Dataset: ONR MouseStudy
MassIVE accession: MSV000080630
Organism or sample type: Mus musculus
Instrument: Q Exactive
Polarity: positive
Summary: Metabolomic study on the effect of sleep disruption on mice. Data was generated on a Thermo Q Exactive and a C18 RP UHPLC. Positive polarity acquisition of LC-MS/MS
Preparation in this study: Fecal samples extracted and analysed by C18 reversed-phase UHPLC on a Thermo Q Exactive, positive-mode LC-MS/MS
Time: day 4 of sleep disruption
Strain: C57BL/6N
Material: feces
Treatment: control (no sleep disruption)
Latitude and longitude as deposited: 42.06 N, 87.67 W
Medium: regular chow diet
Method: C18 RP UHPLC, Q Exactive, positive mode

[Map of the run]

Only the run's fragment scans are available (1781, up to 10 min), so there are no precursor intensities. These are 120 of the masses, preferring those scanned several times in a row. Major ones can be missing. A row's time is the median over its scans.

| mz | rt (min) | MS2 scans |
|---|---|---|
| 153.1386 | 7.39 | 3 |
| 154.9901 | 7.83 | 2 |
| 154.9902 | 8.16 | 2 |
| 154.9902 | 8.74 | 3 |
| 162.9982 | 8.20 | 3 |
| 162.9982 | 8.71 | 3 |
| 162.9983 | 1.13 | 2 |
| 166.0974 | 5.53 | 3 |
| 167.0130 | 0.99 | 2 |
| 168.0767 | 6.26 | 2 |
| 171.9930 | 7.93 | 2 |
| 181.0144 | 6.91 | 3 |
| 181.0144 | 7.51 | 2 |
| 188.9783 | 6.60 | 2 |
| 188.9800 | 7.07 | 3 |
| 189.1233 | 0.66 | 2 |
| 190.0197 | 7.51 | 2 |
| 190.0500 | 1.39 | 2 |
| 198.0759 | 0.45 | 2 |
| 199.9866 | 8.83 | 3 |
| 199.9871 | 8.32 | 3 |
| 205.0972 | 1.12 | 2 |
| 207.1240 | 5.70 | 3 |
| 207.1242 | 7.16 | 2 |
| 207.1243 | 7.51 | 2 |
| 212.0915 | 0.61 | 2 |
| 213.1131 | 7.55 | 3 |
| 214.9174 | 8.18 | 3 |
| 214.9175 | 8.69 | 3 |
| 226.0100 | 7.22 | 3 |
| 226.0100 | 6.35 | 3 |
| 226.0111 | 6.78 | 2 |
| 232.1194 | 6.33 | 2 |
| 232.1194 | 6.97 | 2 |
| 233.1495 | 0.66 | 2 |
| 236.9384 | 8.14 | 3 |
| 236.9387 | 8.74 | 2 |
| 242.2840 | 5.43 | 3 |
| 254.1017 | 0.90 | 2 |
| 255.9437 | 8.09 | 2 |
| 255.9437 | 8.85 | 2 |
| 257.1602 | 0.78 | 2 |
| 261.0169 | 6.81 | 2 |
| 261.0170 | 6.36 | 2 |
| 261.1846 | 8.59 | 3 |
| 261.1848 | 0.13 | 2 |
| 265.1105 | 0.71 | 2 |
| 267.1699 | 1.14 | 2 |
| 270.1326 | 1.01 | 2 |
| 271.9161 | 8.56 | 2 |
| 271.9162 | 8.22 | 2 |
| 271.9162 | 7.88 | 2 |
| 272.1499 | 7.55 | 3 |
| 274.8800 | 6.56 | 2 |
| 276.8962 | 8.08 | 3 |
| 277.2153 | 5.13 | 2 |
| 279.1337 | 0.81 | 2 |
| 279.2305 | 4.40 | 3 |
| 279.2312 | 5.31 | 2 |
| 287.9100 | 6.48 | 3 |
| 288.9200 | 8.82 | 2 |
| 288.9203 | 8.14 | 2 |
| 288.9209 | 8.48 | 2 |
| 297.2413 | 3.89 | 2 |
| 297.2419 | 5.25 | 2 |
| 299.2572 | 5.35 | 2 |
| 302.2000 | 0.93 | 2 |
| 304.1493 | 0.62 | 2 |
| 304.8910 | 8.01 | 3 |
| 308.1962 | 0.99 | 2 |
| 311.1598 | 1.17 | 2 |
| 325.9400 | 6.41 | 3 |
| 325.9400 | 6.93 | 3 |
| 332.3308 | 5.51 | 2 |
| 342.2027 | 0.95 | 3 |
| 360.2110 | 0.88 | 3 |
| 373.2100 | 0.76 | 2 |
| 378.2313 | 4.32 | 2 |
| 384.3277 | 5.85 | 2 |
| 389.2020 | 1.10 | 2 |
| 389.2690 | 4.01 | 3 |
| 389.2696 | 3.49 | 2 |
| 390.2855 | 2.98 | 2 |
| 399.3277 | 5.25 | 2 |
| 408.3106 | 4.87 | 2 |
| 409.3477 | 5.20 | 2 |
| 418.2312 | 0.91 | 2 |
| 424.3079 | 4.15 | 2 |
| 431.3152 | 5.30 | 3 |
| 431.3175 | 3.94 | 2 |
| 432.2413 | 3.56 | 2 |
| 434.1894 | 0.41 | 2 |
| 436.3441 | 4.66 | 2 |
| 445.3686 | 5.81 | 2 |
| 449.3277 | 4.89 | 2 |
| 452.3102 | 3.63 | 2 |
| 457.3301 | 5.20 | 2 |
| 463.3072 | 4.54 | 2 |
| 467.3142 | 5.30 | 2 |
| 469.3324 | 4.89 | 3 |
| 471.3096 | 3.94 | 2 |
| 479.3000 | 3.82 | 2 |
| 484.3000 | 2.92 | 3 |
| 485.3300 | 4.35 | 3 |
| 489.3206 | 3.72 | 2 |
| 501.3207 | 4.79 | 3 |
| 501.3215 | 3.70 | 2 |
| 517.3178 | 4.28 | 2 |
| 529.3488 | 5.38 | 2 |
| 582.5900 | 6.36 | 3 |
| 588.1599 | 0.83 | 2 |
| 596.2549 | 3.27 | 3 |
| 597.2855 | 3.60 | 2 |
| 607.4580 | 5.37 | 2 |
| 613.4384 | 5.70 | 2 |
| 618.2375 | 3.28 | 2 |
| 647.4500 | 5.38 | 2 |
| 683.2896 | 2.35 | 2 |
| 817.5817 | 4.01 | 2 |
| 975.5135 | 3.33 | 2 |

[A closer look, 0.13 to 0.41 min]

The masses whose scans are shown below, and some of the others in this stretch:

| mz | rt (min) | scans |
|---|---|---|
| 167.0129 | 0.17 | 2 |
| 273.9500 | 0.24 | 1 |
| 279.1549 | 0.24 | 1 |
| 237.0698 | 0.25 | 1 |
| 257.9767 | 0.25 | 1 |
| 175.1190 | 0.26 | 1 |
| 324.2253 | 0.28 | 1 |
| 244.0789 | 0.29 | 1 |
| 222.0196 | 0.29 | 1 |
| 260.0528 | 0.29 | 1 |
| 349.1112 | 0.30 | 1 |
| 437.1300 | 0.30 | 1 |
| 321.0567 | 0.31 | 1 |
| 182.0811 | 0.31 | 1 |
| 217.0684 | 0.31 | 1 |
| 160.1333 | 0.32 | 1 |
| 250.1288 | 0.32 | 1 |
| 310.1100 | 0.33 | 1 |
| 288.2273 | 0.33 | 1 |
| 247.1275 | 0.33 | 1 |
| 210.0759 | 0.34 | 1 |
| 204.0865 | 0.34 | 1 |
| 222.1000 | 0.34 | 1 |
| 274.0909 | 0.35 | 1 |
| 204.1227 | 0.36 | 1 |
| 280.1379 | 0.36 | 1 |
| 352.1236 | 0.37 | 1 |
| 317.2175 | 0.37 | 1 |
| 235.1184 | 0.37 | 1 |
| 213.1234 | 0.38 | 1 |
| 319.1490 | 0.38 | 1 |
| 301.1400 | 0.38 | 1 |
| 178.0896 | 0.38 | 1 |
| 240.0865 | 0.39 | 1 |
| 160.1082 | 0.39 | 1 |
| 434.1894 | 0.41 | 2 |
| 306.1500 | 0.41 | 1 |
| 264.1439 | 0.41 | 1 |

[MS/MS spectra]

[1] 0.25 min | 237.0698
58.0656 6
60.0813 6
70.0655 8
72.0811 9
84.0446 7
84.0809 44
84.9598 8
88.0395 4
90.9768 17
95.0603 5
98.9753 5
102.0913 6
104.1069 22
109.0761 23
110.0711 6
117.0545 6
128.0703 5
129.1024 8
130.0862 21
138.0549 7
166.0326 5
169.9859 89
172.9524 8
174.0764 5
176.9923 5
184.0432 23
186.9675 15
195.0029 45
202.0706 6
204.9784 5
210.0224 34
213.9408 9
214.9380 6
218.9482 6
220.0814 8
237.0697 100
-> Fragments with one fitting formula: 109.0761 C6H9N2+, 95.0603 C5H7N2+, 84.0809 C5H10N+, 84.0446 C4H6NO+, 72.0811 C4H10N+, 70.0655 C4H8N+, 58.0656 C3H8N+. Possible markers: 84.0809 (lysine or pipecolate immonium).

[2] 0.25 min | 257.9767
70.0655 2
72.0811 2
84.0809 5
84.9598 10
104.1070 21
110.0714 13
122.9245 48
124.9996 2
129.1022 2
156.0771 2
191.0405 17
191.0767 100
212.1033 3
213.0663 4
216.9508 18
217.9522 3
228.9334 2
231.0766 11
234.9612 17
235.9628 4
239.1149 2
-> Likely inorganic or metal-containing ion. This scan alone may not settle the call. Confidence 0.78.

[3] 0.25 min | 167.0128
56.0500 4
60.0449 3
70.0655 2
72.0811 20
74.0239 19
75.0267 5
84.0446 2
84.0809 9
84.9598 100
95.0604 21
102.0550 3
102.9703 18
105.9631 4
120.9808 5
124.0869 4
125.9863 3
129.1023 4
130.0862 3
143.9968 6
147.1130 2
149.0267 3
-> Likely calcium adduct ion: CaC5H7N2O2+. This scan alone may not settle the call. Confidence 0.87.

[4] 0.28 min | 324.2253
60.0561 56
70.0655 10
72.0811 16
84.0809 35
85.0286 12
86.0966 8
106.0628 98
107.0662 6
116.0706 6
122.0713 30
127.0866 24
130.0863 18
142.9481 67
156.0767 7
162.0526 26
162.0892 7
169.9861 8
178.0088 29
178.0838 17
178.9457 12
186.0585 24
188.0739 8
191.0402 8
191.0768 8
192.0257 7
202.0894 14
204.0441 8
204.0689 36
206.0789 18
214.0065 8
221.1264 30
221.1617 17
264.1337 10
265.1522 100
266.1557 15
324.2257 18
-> Mass differences fit C3H9N to 265.1522. Fragments with one fitting formula: 116.0706 C5H10NO2+, 86.0966 C5H12N+, 85.0286 C4H5O2+, 84.0809 C5H10N+, 72.0811 C4H10N+, 70.0655 C4H8N+. Possible markers: 84.0809 (lysine or pipecolate immonium).

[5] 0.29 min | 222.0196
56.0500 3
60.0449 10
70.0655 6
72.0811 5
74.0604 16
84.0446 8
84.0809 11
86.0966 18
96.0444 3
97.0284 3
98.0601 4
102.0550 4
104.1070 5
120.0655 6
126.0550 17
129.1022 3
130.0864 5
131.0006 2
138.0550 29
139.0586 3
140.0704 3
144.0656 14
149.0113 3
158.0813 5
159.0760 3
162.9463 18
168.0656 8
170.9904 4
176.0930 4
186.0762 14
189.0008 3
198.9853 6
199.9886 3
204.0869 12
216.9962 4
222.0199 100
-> Mass differences fit C3H9N to 162.9463. Fragments with one fitting formula: 102.0550 C4H8NO2+, 84.0446 C4H6NO+, 74.0604 C3H8NO+, 70.0655 C4H8N+, 60.0449 C2H6NO+, 56.0500 C3H6N+. Possible markers: 84.0446 (glutamate or glutamine fragment), 70.0655 (proline immonium).

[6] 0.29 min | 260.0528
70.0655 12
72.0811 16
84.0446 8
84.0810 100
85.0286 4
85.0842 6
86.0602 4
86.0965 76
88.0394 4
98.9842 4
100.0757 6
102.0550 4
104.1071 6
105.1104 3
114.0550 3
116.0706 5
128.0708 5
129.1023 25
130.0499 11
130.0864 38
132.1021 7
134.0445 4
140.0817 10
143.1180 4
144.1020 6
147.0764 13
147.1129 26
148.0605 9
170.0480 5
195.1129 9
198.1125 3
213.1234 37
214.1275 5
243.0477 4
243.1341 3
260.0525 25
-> Tentative composition C8H15KNO6+. Another ion of the same compound would help confirm this. Confidence 0.64.
Peak formulas, by exact mass:
70.0655 C4H8N+
72.0811 C4H10N+
84.0446 C4H6NO+
84.0810 C5H10N+
86.0965 C5H12N+
100.0757 C5H10NO+
102.0550 C4H8NO2+
104.1071 C5H14NO+
116.0706 C5H10NO2+
128.0708 C6H10NO2+
130.0499 C5H8NO3+
130.0864 C6H12NO2+
132.1021 C6H14NO2+
148.0605 C5H10NO4+
260.0525 C8H15KNO6+ (precursor)

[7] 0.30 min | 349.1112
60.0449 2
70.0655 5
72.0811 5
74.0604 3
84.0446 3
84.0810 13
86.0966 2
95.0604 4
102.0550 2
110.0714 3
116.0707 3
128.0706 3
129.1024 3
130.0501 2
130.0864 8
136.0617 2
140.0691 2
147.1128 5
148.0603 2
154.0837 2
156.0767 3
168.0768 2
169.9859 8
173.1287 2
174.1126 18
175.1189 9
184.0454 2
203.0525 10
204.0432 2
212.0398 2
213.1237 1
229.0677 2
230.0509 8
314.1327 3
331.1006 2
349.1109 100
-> Mass differences fit C6H10O4 to 203.0525. Fragments with one fitting formula: 130.0501 C5H8NO3+, 116.0707 C5H10NO2+, 102.0550 C4H8NO2+, 95.0604 C5H7N2+, 86.0966 C5H12N+, 84.0810 C5H10N+, 84.0446 C4H6NO+, 74.0604 C3H8NO+, 72.0811 C4H10N+, 70.0655 C4H8N+, 60.0449 C2H6NO+. Possible markers: 84.0810 (lysine or pipecolate immonium), 84.0446 (glutamate or glutamine fragment), 70.0655 (proline immonium).

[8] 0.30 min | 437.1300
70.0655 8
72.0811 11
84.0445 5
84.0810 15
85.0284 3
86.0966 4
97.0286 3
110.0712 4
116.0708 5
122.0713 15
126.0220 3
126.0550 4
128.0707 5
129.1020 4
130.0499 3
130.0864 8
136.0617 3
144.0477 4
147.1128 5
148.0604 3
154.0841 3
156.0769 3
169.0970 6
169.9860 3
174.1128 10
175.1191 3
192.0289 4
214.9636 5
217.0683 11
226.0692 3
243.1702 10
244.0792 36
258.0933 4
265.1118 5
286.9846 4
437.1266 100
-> Fragments with one fitting formula: 130.0499 C5H8NO3+, 116.0708 C5H10NO2+, 86.0966 C5H12N+, 85.0284 C4H5O2+, 84.0810 C5H10N+, 84.0445 C4H6NO+, 72.0811 C4H10N+, 70.0655 C4H8N+. Possible markers: 84.0810 (lysine or pipecolate immonium), 70.0655 (proline immonium). Tentative formulas, best first: C18H21N4O9+ 0.19; C19H25N4O4S2+ 0.08.

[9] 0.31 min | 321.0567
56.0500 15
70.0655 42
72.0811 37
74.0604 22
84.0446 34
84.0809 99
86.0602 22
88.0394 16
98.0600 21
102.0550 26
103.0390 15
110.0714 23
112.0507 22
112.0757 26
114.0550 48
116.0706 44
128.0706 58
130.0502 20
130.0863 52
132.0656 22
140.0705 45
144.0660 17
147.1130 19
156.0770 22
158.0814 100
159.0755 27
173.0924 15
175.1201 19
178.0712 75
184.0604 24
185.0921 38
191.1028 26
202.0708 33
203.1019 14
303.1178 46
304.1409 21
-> Fragments with one fitting formula: 132.0656 C5H10NO3+, 130.0502 C5H8NO3+, 116.0706 C5H10NO2+, 114.0550 C5H8NO2+, 103.0390 C4H7O3+, 102.0550 C4H8NO2+, 88.0394 C3H6NO2+, 86.0602 C4H8NO+, 84.0809 C5H10N+, 84.0446 C4H6NO+, 74.0604 C3H8NO+, 72.0811 C4H10N+, 70.0655 C4H8N+, 56.0500 C3H6N+. Possible markers: 84.0809 (lysine or pipecolate immonium), 84.0446 (glutamate or glutamine fragment), 70.0655 (proline immonium). Tentative formulas, best first: C10H13N2O10+ 0.35.

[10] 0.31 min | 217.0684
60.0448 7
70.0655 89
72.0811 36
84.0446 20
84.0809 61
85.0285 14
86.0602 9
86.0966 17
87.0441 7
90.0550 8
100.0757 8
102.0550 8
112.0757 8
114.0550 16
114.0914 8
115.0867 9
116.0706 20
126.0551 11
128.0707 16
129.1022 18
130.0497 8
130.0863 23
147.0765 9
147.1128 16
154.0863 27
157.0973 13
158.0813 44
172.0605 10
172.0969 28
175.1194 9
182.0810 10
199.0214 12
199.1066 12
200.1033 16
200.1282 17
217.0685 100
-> Fragments with one fitting formula: 114.0550 C5H8NO2+, 87.0441 C4H7O2+, 86.0602 C4H8NO+, 84.0446 C4H6NO+, 70.0655 C4H8N+, 60.0448 C2H6NO+. Possible markers: 84.0446 (glutamate or glutamine fragment), 70.0655 (proline immonium).

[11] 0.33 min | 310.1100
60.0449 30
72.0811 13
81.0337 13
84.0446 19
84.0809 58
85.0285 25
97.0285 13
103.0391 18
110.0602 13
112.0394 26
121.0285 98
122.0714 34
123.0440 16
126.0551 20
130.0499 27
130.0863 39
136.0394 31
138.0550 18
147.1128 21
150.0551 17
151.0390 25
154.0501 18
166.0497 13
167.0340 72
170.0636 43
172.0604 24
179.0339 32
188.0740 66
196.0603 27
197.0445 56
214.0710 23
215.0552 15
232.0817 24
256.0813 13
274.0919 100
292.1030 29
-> Fragments with one fitting formula: 130.0499 C5H8NO3+, 112.0394 C5H6NO2+, 103.0391 C4H7O3+, 85.0285 C4H5O2+, 84.0809 C5H10N+, 84.0446 C4H6NO+, 72.0811 C4H10N+, 60.0449 C2H6NO+. Possible markers: 84.0809 (lysine or pipecolate immonium), 84.0446 (glutamate or glutamine fragment).

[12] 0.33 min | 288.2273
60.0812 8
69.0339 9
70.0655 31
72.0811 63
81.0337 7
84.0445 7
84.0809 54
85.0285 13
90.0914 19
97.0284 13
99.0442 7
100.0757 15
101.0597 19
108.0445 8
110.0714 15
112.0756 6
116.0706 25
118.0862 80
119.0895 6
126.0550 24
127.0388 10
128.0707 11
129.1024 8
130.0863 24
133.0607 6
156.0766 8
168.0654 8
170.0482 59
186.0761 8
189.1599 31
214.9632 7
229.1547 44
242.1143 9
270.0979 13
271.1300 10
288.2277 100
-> Mass differences fit C3H9N to 229.1547. Fragments with one fitting formula: 118.0862 C5H12NO2+, 116.0706 C5H10NO2+, 90.0914 C4H12NO+, 85.0285 C4H5O2+, 84.0809 C5H10N+, 84.0445 C4H6NO+, 72.0811 C4H10N+, 70.0655 C4H8N+, 60.0812 C3H10N+. Possible markers: 85.0285 (the acylcarnitine marker), 84.0809 (lysine or pipecolate immonium), 70.0655 (proline immonium).

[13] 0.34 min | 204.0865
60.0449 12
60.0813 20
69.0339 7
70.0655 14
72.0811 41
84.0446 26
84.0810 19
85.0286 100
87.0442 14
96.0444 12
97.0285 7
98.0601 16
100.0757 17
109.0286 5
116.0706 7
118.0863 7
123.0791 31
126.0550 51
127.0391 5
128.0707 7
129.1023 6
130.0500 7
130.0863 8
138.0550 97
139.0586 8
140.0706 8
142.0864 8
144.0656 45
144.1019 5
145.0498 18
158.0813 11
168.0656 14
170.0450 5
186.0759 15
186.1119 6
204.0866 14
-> [M+H-H2O]+ of C8H15NO6; best candidate, uncertain: N-acetylglucosamine, CC(=O)NC1C(O)OC(CO)C(O)C1O. Confidence 0.55. Likely class: Organooxygen compounds.
Peak formulas, by exact mass:
60.0449 C2H6NO+
60.0813 C3H10N+
69.0339 C4H5O+
70.0655 C4H8N+
72.0811 C4H10N+
84.0446 C4H6NO+
84.0810 C5H10N+
85.0286 C4H5O2+
87.0442 C4H7O2+
96.0444 C5H6NO+
97.0285 C5H5O2+
98.0601 C5H8NO+
100.0757 C5H10NO+
109.0286 C6H5O2+
116.0706 C5H10NO2+
118.0863 C5H12NO2+
126.0550 C6H8NO2+
127.0391 C6H7O3+
128.0707 C6H10NO2+
130.0500 C5H8NO3+
130.0863 C6H12NO2+
138.0550 C7H8NO2+
140.0706 C7H10NO2+
142.0864 C7H12NO2+
144.0656 C6H10NO3+
145.0498 C6H9O4+
158.0813 C7H12NO3+
168.0656 C8H10NO3+
170.0450 C7H8NO4+
186.0759 C8H12NO4+
204.0866 C8H14NO5+ (precursor)
Candidates, with the chance of each:
N-acetylglucosamine, CC(=O)NC1C(O)OC(CO)C(O)C1O as [M+H-H2O]+: 0.55
N-Acetyl-glucopyranosylamine, CC(=O)NC1OC(CO)C(O)C(O)C1O as [M+H-H2O]+: 0.09
CC1=NC2C(O1)OC(CO)C(O)C2O as [M+H]+: 0.03
none of these: 0.33

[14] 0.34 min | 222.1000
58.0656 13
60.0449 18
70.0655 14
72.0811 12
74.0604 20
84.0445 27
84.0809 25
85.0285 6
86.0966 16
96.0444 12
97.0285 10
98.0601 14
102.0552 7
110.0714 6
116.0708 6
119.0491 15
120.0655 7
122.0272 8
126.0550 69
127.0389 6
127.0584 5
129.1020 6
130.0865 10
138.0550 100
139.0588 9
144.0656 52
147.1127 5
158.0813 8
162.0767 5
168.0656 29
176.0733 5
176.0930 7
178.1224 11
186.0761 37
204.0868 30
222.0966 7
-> Fragments with one fitting formula: 116.0708 C5H10NO2+, 102.0552 C4H8NO2+, 86.0966 C5H12N+, 85.0285 C4H5O2+, 84.0809 C5H10N+, 84.0445 C4H6NO+, 74.0604 C3H8NO+, 72.0811 C4H10N+, 70.0655 C4H8N+, 60.0449 C2H6NO+, 58.0656 C3H8N+. Possible markers: 86.0966 (leucine or isoleucine immonium), 84.0809 (lysine or pipecolate immonium), 84.0445 (glutamate or glutamine fragment).

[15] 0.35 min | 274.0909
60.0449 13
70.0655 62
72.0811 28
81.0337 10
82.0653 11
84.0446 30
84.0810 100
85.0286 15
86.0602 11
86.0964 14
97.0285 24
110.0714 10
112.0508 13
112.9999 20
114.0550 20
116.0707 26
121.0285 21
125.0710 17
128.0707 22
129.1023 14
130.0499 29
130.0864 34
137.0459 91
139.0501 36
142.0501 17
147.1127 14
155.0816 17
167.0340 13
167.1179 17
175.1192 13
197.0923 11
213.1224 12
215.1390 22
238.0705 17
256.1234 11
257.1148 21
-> Tentative composition C11H16NO7+. Confidence 0.53.
Peak formulas, by exact mass:
60.0449 C2H6NO+
70.0655 C4H8N+
72.0811 C4H10N+
81.0337 C5H5O+
82.0653 C5H8N+
84.0446 C4H6NO+
84.0810 C5H10N+
85.0286 C4H5O2+
86.0602 C4H8NO+
86.0964 C5H12N+
97.0285 C5H5O2+
114.0550 C5H8NO2+
116.0707 C5H10NO2+
121.0285 C7H5O2+
128.0707 C6H10NO2+
130.0499 C5H8NO3+
130.0864 C6H12NO2+
142.0501 C6H8NO3+
167.0340 C8H7O4+
238.0705 C11H12NO5+

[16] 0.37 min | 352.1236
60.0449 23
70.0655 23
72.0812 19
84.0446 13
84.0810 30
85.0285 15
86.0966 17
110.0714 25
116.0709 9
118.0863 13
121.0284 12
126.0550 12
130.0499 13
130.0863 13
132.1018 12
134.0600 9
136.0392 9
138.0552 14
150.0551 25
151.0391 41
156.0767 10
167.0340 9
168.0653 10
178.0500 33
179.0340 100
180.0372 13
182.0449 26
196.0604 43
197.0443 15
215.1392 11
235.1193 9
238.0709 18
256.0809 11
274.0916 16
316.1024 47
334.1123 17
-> Tentatively N-Acetyl-9-O-acetylneuraminic acid, CC(=O)NC1C(O)CC(O)(C(=O)O)OC1C(O)C(O)COC(C)=O or a related isomer (C13H21NO10, [M+H]+). Confidence 0.50.
Peak formulas, by exact mass:
60.0449 C2H6NO+
70.0655 C4H8N+
72.0812 C4H10N+
84.0446 C4H6NO+
84.0810 C5H10N+
85.0285 C4H5O2+
86.0966 C5H12N+
116.0709 C5H10NO2+
118.0863 C5H12NO2+
121.0284 C7H5O2+
126.0550 C6H8NO2+
130.0499 C5H8NO3+
130.0863 C6H12NO2+
132.1018 C6H14NO2+
134.0600 C8H8NO+
136.0392 C7H6NO2+
138.0552 C7H8NO2+
150.0551 C8H8NO2+
151.0391 C8H7O3+
167.0340 C8H7O4+
168.0653 C8H10NO3+
178.0500 C9H8NO3+
179.0340 C9H7O4+
182.0449 C8H8NO4+
235.1193 C10H19O6+
238.0709 C11H12NO5+
256.0809 C11H14NO6+
274.0916 C11H16NO7+
316.1024 C13H18NO8+
334.1123 C13H20NO9+
Candidates for C13H21NO10 [M+H]+, with the chance of each:
N-Acetyl-9-O-acetylneuraminic acid, CC(=O)NC1C(O)CC(O)(C(=O)O)OC1C(O)C(O)COC(C)=O: 0.38
7-O-Acetyl-N-acetylneuraminic acid, CC(=O)NC1C(O)CC(O)(C(=O)O)OC1C(OC(C)=O)C(O)CO: 0.07
CC(=O)OCC(O)C(O)C1OC(O)(C(=O)O)CC(O)(C(C)=O)C1N: 0.04
CC(=O)NC1C(OC(C)=O)CC(O)(C(=O)O)OC1C(O)C(O)CO: 0.04
none of these: 0.47

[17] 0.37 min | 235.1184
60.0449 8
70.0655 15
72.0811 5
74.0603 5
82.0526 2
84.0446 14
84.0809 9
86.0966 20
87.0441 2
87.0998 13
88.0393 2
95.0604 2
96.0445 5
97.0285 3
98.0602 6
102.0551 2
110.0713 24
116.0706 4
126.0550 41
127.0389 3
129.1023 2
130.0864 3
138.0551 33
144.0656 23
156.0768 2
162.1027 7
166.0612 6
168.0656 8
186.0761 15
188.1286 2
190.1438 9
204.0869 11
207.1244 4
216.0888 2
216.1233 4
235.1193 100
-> [M+H]+ of C11H14N4O2, probably Cyclo(his-pro), O=C1C(Cc2cnc[nH]2)N=C(O)C2CCCN12. Confidence 0.76.
Peak formulas, by exact mass:
60.0449 C2H6NO+
70.0655 C4H8N+ pyrrolinium (proline/pyrrolidine immonium)
72.0811 C4H10N+
74.0603 C3H8NO+
84.0446 C4H6NO+
84.0809 C5H10N+
86.0966 C5H12N+
87.0441 C4H7O2+
88.0393 C3H6NO2+
95.0604 C5H7N2+
96.0445 C5H6NO+
97.0285 C5H5O2+
98.0602 C5H8NO+
102.0551 C4H8NO2+
110.0713 C5H8N3+ histidine immonium
116.0706 C5H10NO2+
126.0550 C6H8NO2+
130.0864 C6H12NO2+
138.0551 C7H8NO2+
156.0768 C6H10N3O2+
162.1027 C9H12N3+
166.0612 C7H8N3O2+
207.1244 C10H15N4O+
235.1193 C11H15N4O2+ (precursor)
Candidates for C11H14N4O2 [M+H]+, with the chance of each:
Cyclo(his-pro), O=C1C(Cc2cnc[nH]2)N=C(O)C2CCCN12: 0.76
none of these: 0.24

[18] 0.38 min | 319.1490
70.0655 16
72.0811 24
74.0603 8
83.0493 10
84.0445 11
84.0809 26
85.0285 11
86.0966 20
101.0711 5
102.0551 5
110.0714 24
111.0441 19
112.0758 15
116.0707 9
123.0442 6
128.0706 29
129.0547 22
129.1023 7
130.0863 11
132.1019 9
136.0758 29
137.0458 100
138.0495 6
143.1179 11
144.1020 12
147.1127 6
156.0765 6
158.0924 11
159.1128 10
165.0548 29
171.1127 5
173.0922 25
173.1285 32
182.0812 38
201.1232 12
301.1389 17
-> Tentative composition C13H23N2O7+. This scan alone may not settle the call. Confidence 0.76.
Peak formulas, by exact mass:
70.0655 C4H8N+
72.0811 C4H10N+
74.0603 C3H8NO+
83.0493 C5H7O+
84.0445 C4H6NO+
84.0809 C5H10N+
85.0285 C4H5O2+
86.0966 C5H12N+
101.0711 C4H9N2O+
102.0551 C4H8NO2+
111.0441 C6H7O2+
112.0758 C6H10NO+
116.0707 C5H10NO2+
123.0442 C7H7O2+
128.0706 C6H10NO2+
129.0547 C6H9O3+
129.1023 C6H13N2O+
130.0863 C6H12NO2+
132.1019 C6H14NO2+
136.0758 C8H10NO+
143.1179 C7H15N2O+
144.1020 C7H14NO2+
147.1127 C6H15N2O2+
159.1128 C7H15N2O2+
165.0548 C9H9O3+
171.1127 C8H15N2O2+
173.0922 C7H13N2O3+
173.1285 C8H17N2O2+
182.0812 C9H12NO3+
201.1232 C9H17N2O3+
301.1389 C13H21N2O6+

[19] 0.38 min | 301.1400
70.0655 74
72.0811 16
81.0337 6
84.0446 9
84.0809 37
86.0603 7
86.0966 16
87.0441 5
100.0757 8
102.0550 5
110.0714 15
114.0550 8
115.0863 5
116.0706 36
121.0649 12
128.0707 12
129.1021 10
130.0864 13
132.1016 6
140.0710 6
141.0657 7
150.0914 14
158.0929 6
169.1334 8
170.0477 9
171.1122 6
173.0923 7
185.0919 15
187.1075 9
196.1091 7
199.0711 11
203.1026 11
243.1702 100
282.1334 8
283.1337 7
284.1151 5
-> Tentative composition C13H21N2O6+. Confidence 0.77.
Peak formulas, by exact mass:
70.0655 C4H8N+
72.0811 C4H10N+
81.0337 C5H5O+
84.0446 C4H6NO+
84.0809 C5H10N+
86.0603 C4H8NO+
86.0966 C5H12N+
87.0441 C4H7O2+
100.0757 C5H10NO+
102.0550 C4H8NO2+
114.0550 C5H8NO2+
115.0863 C5H11N2O+
116.0706 C5H10NO2+
121.0649 C8H9O+
128.0707 C6H10NO2+
129.1021 C6H13N2O+
130.0864 C6H12NO2+
132.1016 C6H14NO2+
140.0710 C7H10NO2+
141.0657 C6H9N2O2+
150.0914 C9H12NO+
169.1334 C9H17N2O+
171.1122 C8H15N2O2+
173.0923 C7H13N2O3+
185.0919 C8H13N2O3+
187.1075 C8H15N2O3+
199.0711 C8H11N2O4+
203.1026 C8H15N2O4+
284.1151 C13H18NO6+

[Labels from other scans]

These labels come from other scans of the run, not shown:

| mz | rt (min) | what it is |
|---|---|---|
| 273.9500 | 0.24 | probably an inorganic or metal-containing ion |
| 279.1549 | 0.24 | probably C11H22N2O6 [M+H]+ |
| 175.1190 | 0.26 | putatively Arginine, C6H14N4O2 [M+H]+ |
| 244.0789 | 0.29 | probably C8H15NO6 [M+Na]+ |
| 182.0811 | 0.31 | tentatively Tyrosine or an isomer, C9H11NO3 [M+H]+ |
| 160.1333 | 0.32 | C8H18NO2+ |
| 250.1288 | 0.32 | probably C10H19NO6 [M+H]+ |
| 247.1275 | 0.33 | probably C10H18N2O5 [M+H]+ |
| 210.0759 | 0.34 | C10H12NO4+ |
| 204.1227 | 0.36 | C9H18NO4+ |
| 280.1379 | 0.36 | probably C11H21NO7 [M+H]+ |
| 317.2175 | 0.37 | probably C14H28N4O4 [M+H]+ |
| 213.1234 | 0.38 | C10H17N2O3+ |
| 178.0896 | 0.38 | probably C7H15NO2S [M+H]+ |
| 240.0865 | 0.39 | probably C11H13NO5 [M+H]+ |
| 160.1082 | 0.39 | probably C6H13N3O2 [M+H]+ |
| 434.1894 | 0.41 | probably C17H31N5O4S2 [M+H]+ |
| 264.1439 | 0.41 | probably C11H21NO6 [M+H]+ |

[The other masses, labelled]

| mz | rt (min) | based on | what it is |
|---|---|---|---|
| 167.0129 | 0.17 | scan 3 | probably a calcium adduct ion |
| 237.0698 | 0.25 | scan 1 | no label |
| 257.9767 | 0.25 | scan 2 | probably an inorganic or metal-containing ion |
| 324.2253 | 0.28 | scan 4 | no label |
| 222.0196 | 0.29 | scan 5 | no label |
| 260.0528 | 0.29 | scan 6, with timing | probably [M+K]+ of the molecule that gives 244.0789 (C8H15NO6) |
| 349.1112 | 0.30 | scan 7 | no label |
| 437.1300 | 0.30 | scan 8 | no label |
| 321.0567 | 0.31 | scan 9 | no label |
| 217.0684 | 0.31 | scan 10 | no label |
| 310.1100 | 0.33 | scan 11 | no label |
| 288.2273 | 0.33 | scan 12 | no label |
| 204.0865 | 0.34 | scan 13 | tentatively N-acetylglucosamine, C8H15NO6 [M+H-H2O]+ |
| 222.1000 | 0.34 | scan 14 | no label |
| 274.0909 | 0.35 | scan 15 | tentatively C11H16NO7+ |
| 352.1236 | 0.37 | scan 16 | tentatively N-Acetyl-9-O-acetylneuraminic acid or an isomer, C13H21NO10 [M+H]+ |
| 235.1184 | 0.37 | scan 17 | likely Cyclo(his-pro), C11H14N4O2 [M+H]+ |
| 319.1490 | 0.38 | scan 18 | tentatively C13H23N2O7+ |
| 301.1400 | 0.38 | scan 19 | tentatively C13H21N2O6+ |
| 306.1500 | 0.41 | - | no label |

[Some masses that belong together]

- At 0.29 min, 2 masses probably come from one molecule, C8H15NO6: 244.0789 [M+Na]+ and 260.0528 [M+K]+.